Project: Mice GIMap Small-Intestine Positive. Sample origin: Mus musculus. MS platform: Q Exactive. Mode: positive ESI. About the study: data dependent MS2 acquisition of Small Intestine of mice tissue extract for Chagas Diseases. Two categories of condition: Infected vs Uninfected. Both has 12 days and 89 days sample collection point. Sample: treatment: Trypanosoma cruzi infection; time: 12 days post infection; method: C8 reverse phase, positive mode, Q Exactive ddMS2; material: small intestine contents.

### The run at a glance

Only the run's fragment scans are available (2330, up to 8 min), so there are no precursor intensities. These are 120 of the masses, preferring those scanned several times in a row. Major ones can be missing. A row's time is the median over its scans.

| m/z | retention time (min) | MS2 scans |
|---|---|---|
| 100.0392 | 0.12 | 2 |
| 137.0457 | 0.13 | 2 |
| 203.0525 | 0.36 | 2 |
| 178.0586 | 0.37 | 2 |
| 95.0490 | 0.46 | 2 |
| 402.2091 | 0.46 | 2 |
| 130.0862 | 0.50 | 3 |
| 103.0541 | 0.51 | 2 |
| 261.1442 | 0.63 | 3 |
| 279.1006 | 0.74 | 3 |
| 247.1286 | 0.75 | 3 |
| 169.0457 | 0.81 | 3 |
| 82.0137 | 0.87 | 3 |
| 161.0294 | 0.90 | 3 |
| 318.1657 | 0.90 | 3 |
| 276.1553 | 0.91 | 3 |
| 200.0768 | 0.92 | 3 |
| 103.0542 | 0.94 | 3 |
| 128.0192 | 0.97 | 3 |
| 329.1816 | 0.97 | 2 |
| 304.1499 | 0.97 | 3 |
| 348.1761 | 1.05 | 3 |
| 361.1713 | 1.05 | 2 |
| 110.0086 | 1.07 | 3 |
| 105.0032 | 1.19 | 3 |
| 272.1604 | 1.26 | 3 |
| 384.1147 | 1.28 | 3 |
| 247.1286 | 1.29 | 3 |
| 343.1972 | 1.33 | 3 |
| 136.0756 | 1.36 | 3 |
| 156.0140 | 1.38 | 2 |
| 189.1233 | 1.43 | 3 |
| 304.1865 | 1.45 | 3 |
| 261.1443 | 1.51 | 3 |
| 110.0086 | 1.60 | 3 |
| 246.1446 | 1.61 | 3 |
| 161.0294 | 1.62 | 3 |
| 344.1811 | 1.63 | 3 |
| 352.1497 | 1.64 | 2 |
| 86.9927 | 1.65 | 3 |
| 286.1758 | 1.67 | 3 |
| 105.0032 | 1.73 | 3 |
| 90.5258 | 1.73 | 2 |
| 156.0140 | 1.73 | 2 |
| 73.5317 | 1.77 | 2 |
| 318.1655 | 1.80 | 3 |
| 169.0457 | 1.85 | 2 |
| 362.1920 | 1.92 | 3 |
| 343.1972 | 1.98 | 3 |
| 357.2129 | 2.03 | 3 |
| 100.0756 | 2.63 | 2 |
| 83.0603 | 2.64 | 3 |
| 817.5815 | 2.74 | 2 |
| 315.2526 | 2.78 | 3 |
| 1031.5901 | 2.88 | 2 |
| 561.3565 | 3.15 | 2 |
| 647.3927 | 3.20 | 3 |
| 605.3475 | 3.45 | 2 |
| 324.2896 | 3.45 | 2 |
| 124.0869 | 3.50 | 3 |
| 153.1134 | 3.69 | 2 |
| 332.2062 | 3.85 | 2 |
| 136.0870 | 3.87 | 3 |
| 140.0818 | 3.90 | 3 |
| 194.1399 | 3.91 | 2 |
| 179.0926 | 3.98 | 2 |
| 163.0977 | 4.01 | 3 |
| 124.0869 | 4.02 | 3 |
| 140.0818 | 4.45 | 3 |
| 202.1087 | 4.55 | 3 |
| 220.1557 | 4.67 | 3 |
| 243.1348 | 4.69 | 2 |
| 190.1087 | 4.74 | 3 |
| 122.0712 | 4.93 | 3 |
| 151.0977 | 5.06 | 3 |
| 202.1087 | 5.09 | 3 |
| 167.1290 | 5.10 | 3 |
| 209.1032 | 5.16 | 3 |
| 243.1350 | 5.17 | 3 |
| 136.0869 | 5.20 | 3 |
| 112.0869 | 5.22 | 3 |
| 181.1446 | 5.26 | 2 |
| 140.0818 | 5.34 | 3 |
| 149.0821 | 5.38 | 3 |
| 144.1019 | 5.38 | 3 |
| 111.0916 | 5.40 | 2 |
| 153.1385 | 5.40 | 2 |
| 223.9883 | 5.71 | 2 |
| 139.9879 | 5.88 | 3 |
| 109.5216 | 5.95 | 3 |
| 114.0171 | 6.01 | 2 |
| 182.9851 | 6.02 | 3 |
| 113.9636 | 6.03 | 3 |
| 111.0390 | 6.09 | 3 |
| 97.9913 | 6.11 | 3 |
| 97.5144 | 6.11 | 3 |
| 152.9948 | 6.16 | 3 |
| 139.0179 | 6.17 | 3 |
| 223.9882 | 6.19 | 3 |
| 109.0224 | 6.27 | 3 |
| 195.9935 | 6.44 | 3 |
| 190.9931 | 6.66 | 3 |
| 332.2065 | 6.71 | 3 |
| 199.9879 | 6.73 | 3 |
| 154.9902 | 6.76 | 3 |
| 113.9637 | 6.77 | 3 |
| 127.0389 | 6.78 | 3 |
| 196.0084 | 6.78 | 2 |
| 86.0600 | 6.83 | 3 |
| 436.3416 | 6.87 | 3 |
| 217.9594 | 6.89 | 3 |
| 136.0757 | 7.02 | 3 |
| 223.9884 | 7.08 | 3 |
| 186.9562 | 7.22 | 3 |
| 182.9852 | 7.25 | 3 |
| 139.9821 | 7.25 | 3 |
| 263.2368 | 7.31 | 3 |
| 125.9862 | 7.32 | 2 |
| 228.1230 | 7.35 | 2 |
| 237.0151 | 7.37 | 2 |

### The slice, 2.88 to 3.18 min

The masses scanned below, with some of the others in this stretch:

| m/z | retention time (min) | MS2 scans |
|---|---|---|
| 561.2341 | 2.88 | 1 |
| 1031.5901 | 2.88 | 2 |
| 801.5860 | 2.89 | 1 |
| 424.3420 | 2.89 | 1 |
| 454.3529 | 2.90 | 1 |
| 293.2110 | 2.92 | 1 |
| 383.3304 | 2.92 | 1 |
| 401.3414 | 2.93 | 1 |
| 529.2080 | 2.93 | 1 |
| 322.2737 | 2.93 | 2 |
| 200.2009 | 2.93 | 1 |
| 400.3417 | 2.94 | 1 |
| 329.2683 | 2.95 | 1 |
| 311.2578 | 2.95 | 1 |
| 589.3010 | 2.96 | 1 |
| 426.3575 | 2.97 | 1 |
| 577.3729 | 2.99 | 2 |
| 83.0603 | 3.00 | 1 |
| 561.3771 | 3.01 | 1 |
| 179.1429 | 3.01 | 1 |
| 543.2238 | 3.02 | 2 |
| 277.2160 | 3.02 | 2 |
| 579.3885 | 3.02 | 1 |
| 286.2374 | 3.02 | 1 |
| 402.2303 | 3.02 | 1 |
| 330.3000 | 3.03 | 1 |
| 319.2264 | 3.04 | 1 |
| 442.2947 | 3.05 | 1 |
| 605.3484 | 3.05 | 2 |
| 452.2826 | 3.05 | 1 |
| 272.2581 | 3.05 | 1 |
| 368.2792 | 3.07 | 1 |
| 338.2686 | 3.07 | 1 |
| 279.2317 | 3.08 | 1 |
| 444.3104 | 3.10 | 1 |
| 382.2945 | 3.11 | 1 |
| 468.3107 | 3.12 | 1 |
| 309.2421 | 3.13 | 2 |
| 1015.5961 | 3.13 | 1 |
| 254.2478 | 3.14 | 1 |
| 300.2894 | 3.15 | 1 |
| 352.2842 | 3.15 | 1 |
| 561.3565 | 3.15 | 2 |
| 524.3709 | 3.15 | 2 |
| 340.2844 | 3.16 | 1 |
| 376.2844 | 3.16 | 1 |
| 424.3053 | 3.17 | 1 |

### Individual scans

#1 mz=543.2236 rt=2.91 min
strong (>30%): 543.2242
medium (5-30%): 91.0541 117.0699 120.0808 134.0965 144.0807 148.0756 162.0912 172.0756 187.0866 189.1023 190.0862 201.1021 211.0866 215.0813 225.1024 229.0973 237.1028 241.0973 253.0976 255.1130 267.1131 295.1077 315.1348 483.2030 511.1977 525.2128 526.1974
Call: Likely formula C30H30N4O6 ([M+H]+, ion C30H31N4O6+). Likely class: Tetrapyrroles and derivatives.
Annotated peaks:
  91.0541 C7H7+
  117.0699 C9H9+
  120.0808 C8H10N+
  134.0965 C9H12N+
  144.0807 C10H10N+
  148.0756 C9H10NO+
  162.0912 C10H12NO+
  172.0756 C11H10NO+
  187.0866 C11H11N2O+
  189.1023 C11H13N2O+
  190.0862 C11H12NO2+
  201.1021 C12H13N2O+
  211.0866 C13H11N2O+
  215.0813 C12H11N2O2+
  225.1024 C14H13N2O+
  229.0973 C13H13N2O2+
  237.1028 C15H13N2O+
  241.0973 C14H13N2O2+
  253.0976 C15H13N2O2+
  255.1130 C15H15N2O2+
  267.1131 C16H15N2O2+
  295.1077 C17H15N2O3+
  315.1348 C17H19N2O4+
  483.2030 C28H27N4O4+ (C2H4O2 lost)
  511.1977 C29H27N4O5+ (CH4O lost)
  525.2128 C30H29N4O5+ (H2O lost)
  526.1974 C30H28N3O6+ (NH3 lost)
  543.2242 precursor

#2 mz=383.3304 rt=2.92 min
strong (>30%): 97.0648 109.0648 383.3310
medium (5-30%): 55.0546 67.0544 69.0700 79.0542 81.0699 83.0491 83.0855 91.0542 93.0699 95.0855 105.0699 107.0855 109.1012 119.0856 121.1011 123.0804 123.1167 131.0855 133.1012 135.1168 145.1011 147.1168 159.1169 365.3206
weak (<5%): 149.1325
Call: The ion is C27H43O+. Likely class: Steroids and steroid derivatives.
Annotated peaks:
  55.0546 C4H7+
  67.0544 C5H7+
  69.0700 C5H9+
  79.0542 C6H7+
  81.0699 C6H9+
  83.0491 C5H7O+
  83.0855 C6H11+
  91.0542 C7H7+
  93.0699 C7H9+
  95.0855 C7H11+
  97.0648 C6H9O+
  105.0699 C8H9+
  107.0855 C8H11+
  109.0648 C7H9O+
  109.1012 C8H13+
  119.0856 C9H11+
  121.1011 C9H13+
  123.0804 C8H11O+
  123.1167 C9H15+
  131.0855 C10H11+
  133.1012 C10H13+
  135.1168 C10H15+
  145.1011 C11H13+
  147.1168 C11H15+
  149.1325 C11H17+
  159.1169 C12H15+
  365.3206 C27H41+ (H2O lost)
  383.3310 precursor

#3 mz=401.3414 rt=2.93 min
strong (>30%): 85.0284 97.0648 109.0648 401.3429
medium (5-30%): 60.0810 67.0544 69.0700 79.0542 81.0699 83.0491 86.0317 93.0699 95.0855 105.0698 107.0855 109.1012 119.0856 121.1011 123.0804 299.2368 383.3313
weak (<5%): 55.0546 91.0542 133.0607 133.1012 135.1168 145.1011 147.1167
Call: The ion is C27H45O2+. Likely class: Steroids and steroid derivatives.
Annotated peaks:
  55.0546 C4H7+
  67.0544 C5H7+
  69.0700 C5H9+
  79.0542 C6H7+
  81.0699 C6H9+
  83.0491 C5H7O+
  85.0284 C4H5O2+
  91.0542 C7H7+
  93.0699 C7H9+
  95.0855 C7H11+
  97.0648 C6H9O+
  105.0698 C8H9+
  107.0855 C8H11+
  109.0648 C7H9O+
  109.1012 C8H13+
  119.0856 C9H11+
  121.1011 C9H13+
  123.0804 C8H11O+
  133.1012 C10H13+
  135.1168 C10H15+
  145.1011 C11H13+
  147.1167 C11H15+
  299.2368 C21H31O+
  383.3313 C27H43O+ (H2O lost)
  401.3429 precursor

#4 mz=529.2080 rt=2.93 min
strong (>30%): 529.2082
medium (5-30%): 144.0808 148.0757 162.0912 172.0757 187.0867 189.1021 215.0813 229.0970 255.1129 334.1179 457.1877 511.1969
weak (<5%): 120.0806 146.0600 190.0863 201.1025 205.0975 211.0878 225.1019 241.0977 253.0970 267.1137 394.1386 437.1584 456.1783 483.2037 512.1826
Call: Likely formula C29H28N4O6 ([M+H]+, ion C29H29N4O6+).
Annotated peaks:
  120.0806 C8H10N+
  144.0808 C10H10N+
  146.0600 C9H8NO+
  148.0757 C9H10NO+
  162.0912 C10H12NO+
  172.0757 C11H10NO+
  187.0867 C11H11N2O+
  189.1021 C11H13N2O+
  190.0863 C11H12NO2+
  201.1025 C12H13N2O+
  205.0975 C11H13N2O2+
  215.0813 C12H11N2O2+
  225.1019 C14H13N2O+
  229.0970 C13H13N2O2+
  241.0977 C14H13N2O2+
  253.0970 C15H13N2O2+
  255.1129 C15H15N2O2+
  267.1137 C16H15N2O2+
  334.1179 C19H16N3O3+
  394.1386 C21H20N3O5+
  437.1584 C23H23N3O6+•
  456.1783 C26H24N4O4+•
  457.1877 C26H25N4O4+ (C3H4O2 lost)
  483.2037 C28H27N4O4+ (CH2O2 lost)
  511.1969 C29H27N4O5+ (H2O lost)
  512.1826 C29H26N3O6+ (NH3 lost)
  529.2082 precursor

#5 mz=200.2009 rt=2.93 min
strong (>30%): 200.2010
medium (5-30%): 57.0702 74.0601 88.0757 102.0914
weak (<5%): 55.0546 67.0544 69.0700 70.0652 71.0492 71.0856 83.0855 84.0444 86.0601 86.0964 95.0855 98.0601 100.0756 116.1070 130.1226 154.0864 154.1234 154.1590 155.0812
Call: [M+H]+ of C12H25NO; probably Dodecanamide, CCCCCCCCCCCC(N)=O or a near isomer. Likely class: Fatty Acyls.
Annotated peaks:
  55.0546 C4H7+
  57.0702 C4H9+
  67.0544 C5H7+
  69.0700 C5H9+
  70.0652 C4H8N+
  71.0492 C4H7O+
  71.0856 C5H11+
  74.0601 C3H8NO+
  83.0855 C6H11+
  86.0601 C4H8NO+
  86.0964 C5H12N+
  88.0757 C4H10NO+
  95.0855 C7H11+
  100.0756 C5H10NO+
  102.0914 C5H12NO+ (C7H14 lost)
  116.1070 C6H14NO+ (C6H12 lost)
  130.1226 C7H16NO+ (C5H10 lost)
  154.1590 C10H20N+ (C2H6O lost)
  200.2010 precursor

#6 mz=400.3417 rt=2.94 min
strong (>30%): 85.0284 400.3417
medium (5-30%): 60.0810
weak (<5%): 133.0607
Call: The ion is C23H46NO4+. Likely class: Fatty Acyls.
Annotated peaks:
  60.0810 C3H10N+
  85.0284 C4H5O2+
  400.3417 precursor

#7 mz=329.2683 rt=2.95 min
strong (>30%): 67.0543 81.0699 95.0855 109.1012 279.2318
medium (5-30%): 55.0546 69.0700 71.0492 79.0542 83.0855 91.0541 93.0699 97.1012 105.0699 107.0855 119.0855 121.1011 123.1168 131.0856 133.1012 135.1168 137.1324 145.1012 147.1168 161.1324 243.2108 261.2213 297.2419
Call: Likely formula C19H36O4 ([M+H]+, ion C19H37O4+).
Annotated peaks:
  55.0546 C4H7+
  67.0543 C5H7+
  69.0700 C5H9+
  71.0492 C4H7O+
  79.0542 C6H7+
  81.0699 C6H9+
  83.0855 C6H11+
  91.0541 C7H7+
  93.0699 C7H9+
  95.0855 C7H11+
  97.1012 C7H13+
  105.0699 C8H9+
  107.0855 C8H11+
  109.1012 C8H13+
  119.0855 C9H11+
  121.1011 C9H13+
  123.1168 C9H15+
  131.0856 C10H11+
  133.1012 C10H13+
  135.1168 C10H15+
  137.1324 C10H17+
  145.1012 C11H13+
  147.1168 C11H15+
  161.1324 C12H17+
  243.2108 C18H27+
  261.2213 C18H29O+
  279.2318 C18H31O2+
  297.2419 C18H33O3+ (CH4O lost)

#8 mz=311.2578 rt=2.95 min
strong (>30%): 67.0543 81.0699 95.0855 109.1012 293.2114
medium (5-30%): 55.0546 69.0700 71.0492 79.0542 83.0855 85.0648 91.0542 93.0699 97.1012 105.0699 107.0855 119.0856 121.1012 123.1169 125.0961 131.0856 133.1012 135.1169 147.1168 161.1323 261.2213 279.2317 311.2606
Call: Comes out with scan 7, and the two masses fit one molecule, C19H36O4, as [M+H]+ there and [M+H-H2O]+ here. The ion is then C19H35O3+.
Annotated peaks:
  55.0546 C4H7+
  67.0543 C5H7+
  69.0700 C5H9+
  71.0492 C4H7O+
  79.0542 C6H7+
  81.0699 C6H9+
  83.0855 C6H11+
  85.0648 C5H9O+
  91.0542 C7H7+
  93.0699 C7H9+
  95.0855 C7H11+
  97.1012 C7H13+
  105.0699 C8H9+
  107.0855 C8H11+
  109.1012 C8H13+
  119.0856 C9H11+
  121.1012 C9H13+
  123.1169 C9H15+
  125.0961 C8H13O+
  131.0856 C10H11+
  133.1012 C10H13+
  135.1169 C10H15+
  147.1168 C11H15+
  161.1323 C12H17+
  261.2213 C18H29O+
  279.2317 C18H31O2+ (CH4O lost)
  311.2606 precursor

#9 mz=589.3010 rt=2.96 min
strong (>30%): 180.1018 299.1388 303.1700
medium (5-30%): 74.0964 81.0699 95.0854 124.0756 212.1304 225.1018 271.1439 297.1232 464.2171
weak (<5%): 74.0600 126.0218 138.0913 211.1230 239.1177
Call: Likely formula C33H40N4O6 ([M+H]+, ion C33H41N4O6+). Likely class: Tetrapyrroles and derivatives.
Annotated peaks:
  74.0600 C3H8NO+
  74.0964 C4H12N+
  81.0699 C6H9+
  95.0854 C7H11+
  124.0756 C7H10NO+
  138.0913 C8H12NO+
  180.1018 C10H14NO2+
  211.1230 C14H15N2+
  225.1018 C14H13N2O+
  239.1177 C15H15N2O+
  271.1439 C16H19N2O2+
  297.1232 C17H17N2O3+
  299.1388 C17H19N2O3+
  303.1700 C17H23N2O3+
  464.2171 C26H30N3O5+

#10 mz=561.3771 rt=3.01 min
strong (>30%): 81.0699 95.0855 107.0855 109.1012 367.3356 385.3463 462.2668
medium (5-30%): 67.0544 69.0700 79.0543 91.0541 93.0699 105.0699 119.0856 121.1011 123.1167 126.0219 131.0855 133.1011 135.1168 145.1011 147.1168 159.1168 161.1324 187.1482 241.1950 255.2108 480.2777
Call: The ion is C33H53O7+.
Candidates for C33H52O7 [M+H]+, with the chance of each:
  Vitamin D3 glucosiduronate, C=C1CCC(OC2OC(C(=O)O)C(O)C(O)C2O)CC1=CC=C1CCCC2(C)C1CCC2C(C)CCCC(C)C, p=0.39
  none of these, p=0.61
Annotated peaks:
  67.0544 C5H7+
  69.0700 C5H9+
  79.0543 C6H7+
  81.0699 C6H9+
  91.0541 C7H7+
  93.0699 C7H9+
  95.0855 C7H11+
  105.0699 C8H9+
  107.0855 C8H11+
  109.1012 C8H13+
  119.0856 C9H11+
  121.1011 C9H13+
  123.1167 C9H15+
  131.0855 C10H11+
  133.1011 C10H13+
  135.1168 C10H15+
  145.1011 C11H13+
  147.1168 C11H15+
  159.1168 C12H15+
  161.1324 C12H17+
  187.1482 C14H19+
  241.1950 C18H25+
  255.2108 C19H27+
  367.3356 C27H43+
  385.3463 C27H45O+

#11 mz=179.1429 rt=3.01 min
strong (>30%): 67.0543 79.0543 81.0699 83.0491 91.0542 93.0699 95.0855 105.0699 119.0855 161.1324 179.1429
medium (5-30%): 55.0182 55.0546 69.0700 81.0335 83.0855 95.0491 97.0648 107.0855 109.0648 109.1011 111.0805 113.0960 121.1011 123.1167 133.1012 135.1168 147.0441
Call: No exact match. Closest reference: FA 18:2 ([M+H-H2O]+ 263.2369), shifted by -84.0939 (-C6H12). Ion formula C12H19O+.
Annotated peaks:
  55.0182 C3H3O+
  55.0546 C4H7+
  67.0543 C5H7+
  69.0700 C5H9+
  79.0543 C6H7+
  81.0699 C6H9+ (C6H10O lost)
  83.0491 C5H7O+ (C7H12 lost)
  83.0855 C6H11+ (C6H8O lost)
  91.0542 C7H7+ (C5H12O lost)
  93.0699 C7H9+ (C5H10O lost)
  95.0491 C6H7O+ (C6H12 lost)
  95.0855 C7H11+ (C5H8O lost)
  97.0648 C6H9O+ (C6H10 lost)
  105.0699 C8H9+ (C4H10O lost)
  107.0855 C8H11+ (C4H8O lost)
  109.0648 C7H9O+ (C5H10 lost)
  109.1011 C8H13+ (C4H6O lost)
  111.0805 C7H11O+ (C5H8 lost)
  119.0855 C9H11+ (C3H8O lost)
  121.1011 C9H13+ (C3H6O lost)
  123.1167 C9H15+ (C3H4O lost)
  133.1012 C10H13+ (C2H6O lost)
  135.1168 C10H15+ (C2H4O lost)
  161.1324 C12H17+ (H2O lost)
  179.1429 precursor

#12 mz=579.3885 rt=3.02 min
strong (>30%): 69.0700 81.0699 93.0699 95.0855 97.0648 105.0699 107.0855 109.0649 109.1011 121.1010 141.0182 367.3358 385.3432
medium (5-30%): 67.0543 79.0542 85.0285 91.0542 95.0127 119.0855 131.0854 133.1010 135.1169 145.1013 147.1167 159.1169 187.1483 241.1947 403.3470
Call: The ion is C33H55O8+.
Annotated peaks:
  67.0543 C5H7+
  69.0700 C5H9+
  79.0542 C6H7+
  81.0699 C6H9+
  85.0285 C4H5O2+
  91.0542 C7H7+
  93.0699 C7H9+
  95.0127 C5H3O2+
  95.0855 C7H11+
  97.0648 C6H9O+
  105.0699 C8H9+
  107.0855 C8H11+
  109.0649 C7H9O+
  109.1011 C8H13+
  119.0855 C9H11+
  121.1010 C9H13+
  131.0854 C10H11+
  133.1010 C10H13+
  135.1169 C10H15+
  141.0182 C6H5O4+
  145.1013 C11H13+
  147.1167 C11H15+
  159.1169 C12H15+
  187.1483 C14H19+
  241.1947 C18H25+
  367.3358 C27H43+

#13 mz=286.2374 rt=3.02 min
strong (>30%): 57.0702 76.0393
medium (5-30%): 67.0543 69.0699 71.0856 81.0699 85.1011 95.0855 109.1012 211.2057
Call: [M+H]+ of Gly-C14:0 (C16H31NO3); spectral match. CCCCCCCCCCCCCC(=O)NCC(=O)O Chain, branch and double-bond positions are not determined. Belongs to Organic acids and derivatives > Carboxylic acids and derivatives.
Annotated peaks:
  57.0702 C4H9+
  67.0543 C5H7+
  69.0699 C5H9+
  71.0856 C5H11+
  76.0393 C2H6NO2+
  81.0699 C6H9+
  85.1011 C6H13+
  95.0855 C7H11+
  109.1012 C8H13+

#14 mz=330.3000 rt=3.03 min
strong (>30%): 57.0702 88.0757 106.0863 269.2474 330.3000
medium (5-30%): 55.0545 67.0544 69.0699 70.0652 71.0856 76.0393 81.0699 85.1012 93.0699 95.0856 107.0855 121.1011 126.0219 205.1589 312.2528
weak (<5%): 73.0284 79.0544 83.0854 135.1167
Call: Level 3: related to the [M+H]+ ion of Lauryl diethanolamide, CCCCCCCCCCCC(=O)N(CCO)CCO, with +C3H6 (+42.0470 Da). Likely C19H39NO3, observed as [M+H]+. The formula is firmer than the structure.
Annotated peaks:
  55.0545 C4H7+
  57.0702 C4H9+
  67.0544 C5H7+
  69.0699 C5H9+
  70.0652 C4H8N+
  71.0856 C5H11+
  73.0284 C3H5O2+
  81.0699 C6H9+
  83.0854 C6H11+
  85.1012 C6H13+
  88.0757 C4H10NO+
  95.0856 C7H11+
  106.0863 C4H12NO2+
  107.0855 C8H11+
  269.2474 C17H33O2+ (C2H7NO lost)
  330.3000 precursor

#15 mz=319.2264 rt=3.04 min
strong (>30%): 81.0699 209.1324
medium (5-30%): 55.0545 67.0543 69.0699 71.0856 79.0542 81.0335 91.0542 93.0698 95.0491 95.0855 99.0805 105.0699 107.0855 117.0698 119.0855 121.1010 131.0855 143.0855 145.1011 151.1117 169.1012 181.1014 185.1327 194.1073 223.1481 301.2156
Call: The ion is C20H31O3+.
Candidates for C20H32O4 [M+H-H2O]+, with the chance of each:
  PGB1, CCCCCC(O)C=CC1=C(CCCCCCC(=O)O)C(=O)CC1, p=0.06
  Prostaglandin F2-alpha 1,15-lactone, CCCCCC1C=CC2C(O)CC(O)C2CC=CCCCC(=O)O1, p=0.05
  none of these, p=0.89
Annotated peaks:
  55.0545 C4H7+
  67.0543 C5H7+
  69.0699 C5H9+
  71.0856 C5H11+
  79.0542 C6H7+
  81.0335 C5H5O+
  81.0699 C6H9+
  91.0542 C7H7+
  93.0698 C7H9+
  95.0491 C6H7O+
  95.0855 C7H11+
  99.0805 C6H11O+
  105.0699 C8H9+
  107.0855 C8H11+
  117.0698 C9H9+
  119.0855 C9H11+
  121.1010 C9H13+
  131.0855 C10H11+
  143.0855 C11H11+
  145.1011 C11H13+
  151.1117 C10H15O+
  169.1012 C13H13+
  185.1327 C14H17+
  223.1481 C17H19+
  301.2156 C20H29O2+ (H2O lost)

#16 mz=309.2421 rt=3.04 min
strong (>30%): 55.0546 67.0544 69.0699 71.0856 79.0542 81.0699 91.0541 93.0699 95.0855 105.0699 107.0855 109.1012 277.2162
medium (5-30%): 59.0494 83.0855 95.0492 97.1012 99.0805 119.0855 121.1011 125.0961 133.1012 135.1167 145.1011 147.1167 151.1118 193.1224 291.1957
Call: The ion is C19H33O3+. Likely class: Fatty Acyls.
Annotated peaks:
  55.0546 C4H7+
  59.0494 C3H7O+
  67.0544 C5H7+
  69.0699 C5H9+
  71.0856 C5H11+
  79.0542 C6H7+
  81.0699 C6H9+
  83.0855 C6H11+
  91.0541 C7H7+
  93.0699 C7H9+
  95.0492 C6H7O+
  95.0855 C7H11+
  97.1012 C7H13+
  99.0805 C6H11O+
  105.0699 C8H9+
  107.0855 C8H11+
  109.1012 C8H13+
  119.0855 C9H11+
  121.1011 C9H13+
  125.0961 C8H13O+
  133.1012 C10H13+
  135.1167 C10H15+
  145.1011 C11H13+
  147.1167 C11H15+
  151.1118 C10H15O+
  193.1224 C12H17O2+
  277.2162 C18H29O2+ (CH4O lost)

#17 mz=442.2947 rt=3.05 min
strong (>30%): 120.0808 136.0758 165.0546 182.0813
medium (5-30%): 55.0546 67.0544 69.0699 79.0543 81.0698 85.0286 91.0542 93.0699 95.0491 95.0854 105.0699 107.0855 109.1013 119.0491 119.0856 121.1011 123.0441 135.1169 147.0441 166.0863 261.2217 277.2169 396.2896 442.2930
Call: C27H39NO4, [M+H]+: FA 18:3 amide of tyrosine or an isomer (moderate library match). (N-acyl amide).
Annotated peaks:
  79.0543 C6H7+
  81.0698 C6H9+
  91.0542 C7H7+
  93.0699 C7H9+
  95.0491 C6H7O+
  95.0854 C7H11+
  105.0699 C8H9+
  107.0855 C8H11+
  109.1013 C8H13+
  119.0491 C8H7O+
  119.0856 C9H11+
  120.0808 C8H10N+
  121.1011 C9H13+
  123.0441 C7H7O2+
  135.1169 C10H15+
  136.0758 C8H10NO+
  147.0441 C9H7O2+
  165.0546 C9H9O3+
  166.0863 C9H12NO2+
  182.0813 C9H12NO3+
  261.2217 C18H29O+
  277.2169 C18H29O2+
  396.2896 C26H38NO2+ (CH2O2 lost)
  442.2930 precursor

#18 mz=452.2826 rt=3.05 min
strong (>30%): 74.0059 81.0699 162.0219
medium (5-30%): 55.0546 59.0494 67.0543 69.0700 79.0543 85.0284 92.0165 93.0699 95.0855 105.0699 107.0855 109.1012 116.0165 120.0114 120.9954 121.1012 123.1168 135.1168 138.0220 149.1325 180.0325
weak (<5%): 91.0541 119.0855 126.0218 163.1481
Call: Tentatively CC(=O)NC(CS(=O)CC=C(C)CCC=C(C)CCC=C(C)CCC=C(C)C)C(=O)O (C25H41NO4S, [M+H]+).
Candidates for C25H41NO4S [M+H]+, with the chance of each:
  CC(=O)NC(CS(=O)CC=C(C)CCC=C(C)CCC=C(C)CCC=C(C)C)C(=O)O, p=0.52
  none of these, p=0.48
Annotated peaks:
  55.0546 C4H7+
  59.0494 C3H7O+
  67.0543 C5H7+
  69.0700 C5H9+
  74.0059 C2H4NS+
  79.0543 C6H7+
  81.0699 C6H9+
  85.0284 C4H5O2+
  91.0541 C7H7+
  92.0165 C2H6NOS+
  93.0699 C7H9+
  95.0855 C7H11+
  105.0699 C8H9+
  107.0855 C8H11+
  109.1012 C8H13+
  116.0165 C4H6NOS+
  119.0855 C9H11+
  120.0114 C3H6NO2S+
  120.9954 C3H5O3S+
  121.1012 C9H13+
  123.1168 C9H15+
  126.0218 C2H8NO3S+
  135.1168 C10H15+
  138.0220 C3H8NO3S+
  149.1325 C11H17+
  162.0219 C5H8NO3S+
  163.1481 C12H19+
  180.0325 C5H10NO4S+

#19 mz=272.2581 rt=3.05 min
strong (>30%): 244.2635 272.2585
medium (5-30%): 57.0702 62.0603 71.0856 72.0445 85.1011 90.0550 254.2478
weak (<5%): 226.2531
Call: Lipid: NAE 14:0 (C16H33NO2, [M+H]+). Branching and the place of the chain on the backbone are not determined.
Annotated peaks:
  57.0702 C4H9+
  62.0603 C2H8NO+
  71.0856 C5H11+
  72.0445 C3H6NO+
  85.1011 C6H13+
  90.0550 C3H8NO2+
  226.2531 C15H32N+ (CH2O2 lost)
  244.2635 C15H34NO+ (CO lost)
  254.2478 C16H32NO+ (H2O lost)
  272.2585 precursor

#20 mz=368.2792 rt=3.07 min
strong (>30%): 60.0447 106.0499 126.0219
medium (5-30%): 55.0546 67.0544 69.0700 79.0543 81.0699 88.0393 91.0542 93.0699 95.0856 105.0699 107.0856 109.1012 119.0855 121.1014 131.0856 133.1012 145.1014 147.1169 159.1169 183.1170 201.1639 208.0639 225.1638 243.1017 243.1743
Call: The ion is C21H38NO4+. Likely class: Carboxylic acids and derivatives.
Annotated peaks:
  55.0546 C4H7+
  60.0447 C2H6NO+
  67.0544 C5H7+
  69.0700 C5H9+
  79.0543 C6H7+
  81.0699 C6H9+
  88.0393 C3H6NO2+
  91.0542 C7H7+
  93.0699 C7H9+
  95.0856 C7H11+
  105.0699 C8H9+
  106.0499 C3H8NO3+
  107.0856 C8H11+
  109.1012 C8H13+
  119.0855 C9H11+
  121.1014 C9H13+
  131.0856 C10H11+
  133.1012 C10H13+
  145.1014 C11H13+
  147.1169 C11H15+
  159.1169 C12H15+
  183.1170 C14H15+
  201.1639 C15H21+

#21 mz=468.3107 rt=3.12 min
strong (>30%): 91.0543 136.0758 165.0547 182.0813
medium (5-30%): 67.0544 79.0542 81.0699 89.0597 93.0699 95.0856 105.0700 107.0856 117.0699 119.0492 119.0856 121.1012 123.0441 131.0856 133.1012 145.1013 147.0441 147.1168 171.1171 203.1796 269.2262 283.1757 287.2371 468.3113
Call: Tentatively the lipid FA 20:4 amide of tyrosine (C29H41NO4, [M+H]+).
Annotated peaks:
  67.0544 C5H7+
  79.0542 C6H7+
  81.0699 C6H9+
  91.0543 C7H7+
  93.0699 C7H9+
  95.0856 C7H11+
  105.0700 C8H9+
  107.0856 C8H11+
  117.0699 C9H9+
  119.0492 C8H7O+
  119.0856 C9H11+
  121.1012 C9H13+
  123.0441 C7H7O2+
  131.0856 C10H11+
  133.1012 C10H13+
  136.0758 C8H10NO+
  145.1013 C11H13+
  147.0441 C9H7O2+
  147.1168 C11H15+
  165.0547 C9H9O3+
  171.1171 C13H15+
  182.0813 C9H12NO3+
  203.1796 C15H23+
  269.2262 C20H29+
  287.2371 C20H31O+
  468.3113 precursor

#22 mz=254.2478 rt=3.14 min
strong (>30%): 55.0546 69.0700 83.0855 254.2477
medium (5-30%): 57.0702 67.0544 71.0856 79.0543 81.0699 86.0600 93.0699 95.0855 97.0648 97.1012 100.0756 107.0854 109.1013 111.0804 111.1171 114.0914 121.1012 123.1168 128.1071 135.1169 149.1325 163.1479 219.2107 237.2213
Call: Tentatively the lipid FA 16:1 amide (C16H31NO, [M+H]+).
Annotated peaks:
  55.0546 C4H7+
  57.0702 C4H9+
  67.0544 C5H7+
  69.0700 C5H9+
  71.0856 C5H11+
  79.0543 C6H7+
  81.0699 C6H9+
  83.0855 C6H11+
  86.0600 C4H8NO+
  93.0699 C7H9+
  95.0855 C7H11+
  97.0648 C6H9O+
  97.1012 C7H13+
  100.0756 C5H10NO+
  107.0854 C8H11+
  109.1013 C8H13+
  111.0804 C7H11O+
  111.1171 C8H15+
  114.0914 C6H12NO+
  121.1012 C9H13+
  123.1168 C9H15+
  128.1071 C7H14NO+
  135.1169 C10H15+
  219.2107 C16H27+ (H2O + NH3 lost)
  237.2213 C16H29O+ (NH3 lost)
  254.2477 precursor

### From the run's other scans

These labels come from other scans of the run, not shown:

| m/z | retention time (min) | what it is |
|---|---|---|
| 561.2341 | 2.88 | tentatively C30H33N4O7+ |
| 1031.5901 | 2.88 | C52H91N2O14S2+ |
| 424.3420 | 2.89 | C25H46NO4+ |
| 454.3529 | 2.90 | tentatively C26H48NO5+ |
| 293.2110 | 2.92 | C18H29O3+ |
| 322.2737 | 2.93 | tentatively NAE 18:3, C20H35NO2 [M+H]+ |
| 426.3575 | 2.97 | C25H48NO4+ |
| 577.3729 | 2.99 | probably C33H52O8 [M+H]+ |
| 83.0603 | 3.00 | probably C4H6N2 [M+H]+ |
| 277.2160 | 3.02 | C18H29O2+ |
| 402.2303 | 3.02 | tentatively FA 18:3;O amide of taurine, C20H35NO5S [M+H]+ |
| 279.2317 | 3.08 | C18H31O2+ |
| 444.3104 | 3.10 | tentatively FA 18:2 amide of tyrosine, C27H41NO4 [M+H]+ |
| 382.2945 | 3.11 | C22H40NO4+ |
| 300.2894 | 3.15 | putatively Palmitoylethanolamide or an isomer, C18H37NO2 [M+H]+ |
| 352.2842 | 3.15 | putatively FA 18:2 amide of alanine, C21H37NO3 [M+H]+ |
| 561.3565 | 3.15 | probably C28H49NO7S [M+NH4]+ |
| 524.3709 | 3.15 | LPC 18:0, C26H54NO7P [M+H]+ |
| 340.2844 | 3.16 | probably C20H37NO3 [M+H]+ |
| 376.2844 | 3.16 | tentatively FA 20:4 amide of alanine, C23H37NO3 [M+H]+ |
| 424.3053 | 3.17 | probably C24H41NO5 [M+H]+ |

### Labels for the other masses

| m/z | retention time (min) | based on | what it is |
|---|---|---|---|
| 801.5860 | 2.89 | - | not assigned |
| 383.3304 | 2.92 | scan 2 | C27H43O+ |
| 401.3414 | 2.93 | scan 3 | C27H45O2+ |
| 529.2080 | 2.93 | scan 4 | probably C29H28N4O6 [M+H]+ |
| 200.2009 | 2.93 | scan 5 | likely Dodecanamide or an isomer, C12H25NO [M+H]+, usually a lab contaminant |
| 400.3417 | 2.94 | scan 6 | C23H46NO4+ |
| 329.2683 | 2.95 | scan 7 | probably C19H36O4 [M+H]+ |
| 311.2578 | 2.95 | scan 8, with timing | probably [M+H-H2O]+ of the molecule that gives 329.2683 (C19H36O4) |
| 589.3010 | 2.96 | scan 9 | probably C33H40N4O6 [M+H]+ |
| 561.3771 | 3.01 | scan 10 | C33H53O7+ |
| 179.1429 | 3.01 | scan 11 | C12H19O+ |
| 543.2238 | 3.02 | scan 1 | probably C30H30N4O6 [M+H]+ |
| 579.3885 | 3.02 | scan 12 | C33H55O8+ |
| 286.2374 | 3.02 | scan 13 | putatively Gly-C14:0 or an isomer, C16H31NO3 [M+H]+ |
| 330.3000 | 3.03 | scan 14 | probably C19H39NO3 [M+H]+ |
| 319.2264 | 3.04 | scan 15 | C20H31O3+ |
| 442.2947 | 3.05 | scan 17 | tentatively FA 18:3 amide of tyrosine or an isomer, C27H39NO4 [M+H]+ |
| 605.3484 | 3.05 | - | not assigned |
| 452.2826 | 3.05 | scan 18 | tentatively CC(=O)NC(CS(=O)CC=C(C)CCC=C(C)CCC=C(C)CCC=C(C)C)C(=O)O, C25H41NO4S [M+H]+ |
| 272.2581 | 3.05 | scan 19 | NAE 14:0, C16H33NO2 [M+H]+ |
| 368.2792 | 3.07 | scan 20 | C21H38NO4+ |
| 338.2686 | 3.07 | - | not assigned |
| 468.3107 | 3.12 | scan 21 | tentatively FA 20:4 amide of tyrosine, C29H41NO4 [M+H]+ |
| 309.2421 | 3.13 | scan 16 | C19H33O3+ |
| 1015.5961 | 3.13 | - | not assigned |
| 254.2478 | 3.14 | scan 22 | tentatively FA 16:1 amide, C16H31NO [M+H]+, usually a lab contaminant |

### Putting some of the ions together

- At 2.95 min, 2 masses probably come from one molecule, C19H36O4: 329.2683 [M+H]+ and 311.2578 [M+H-H2O]+.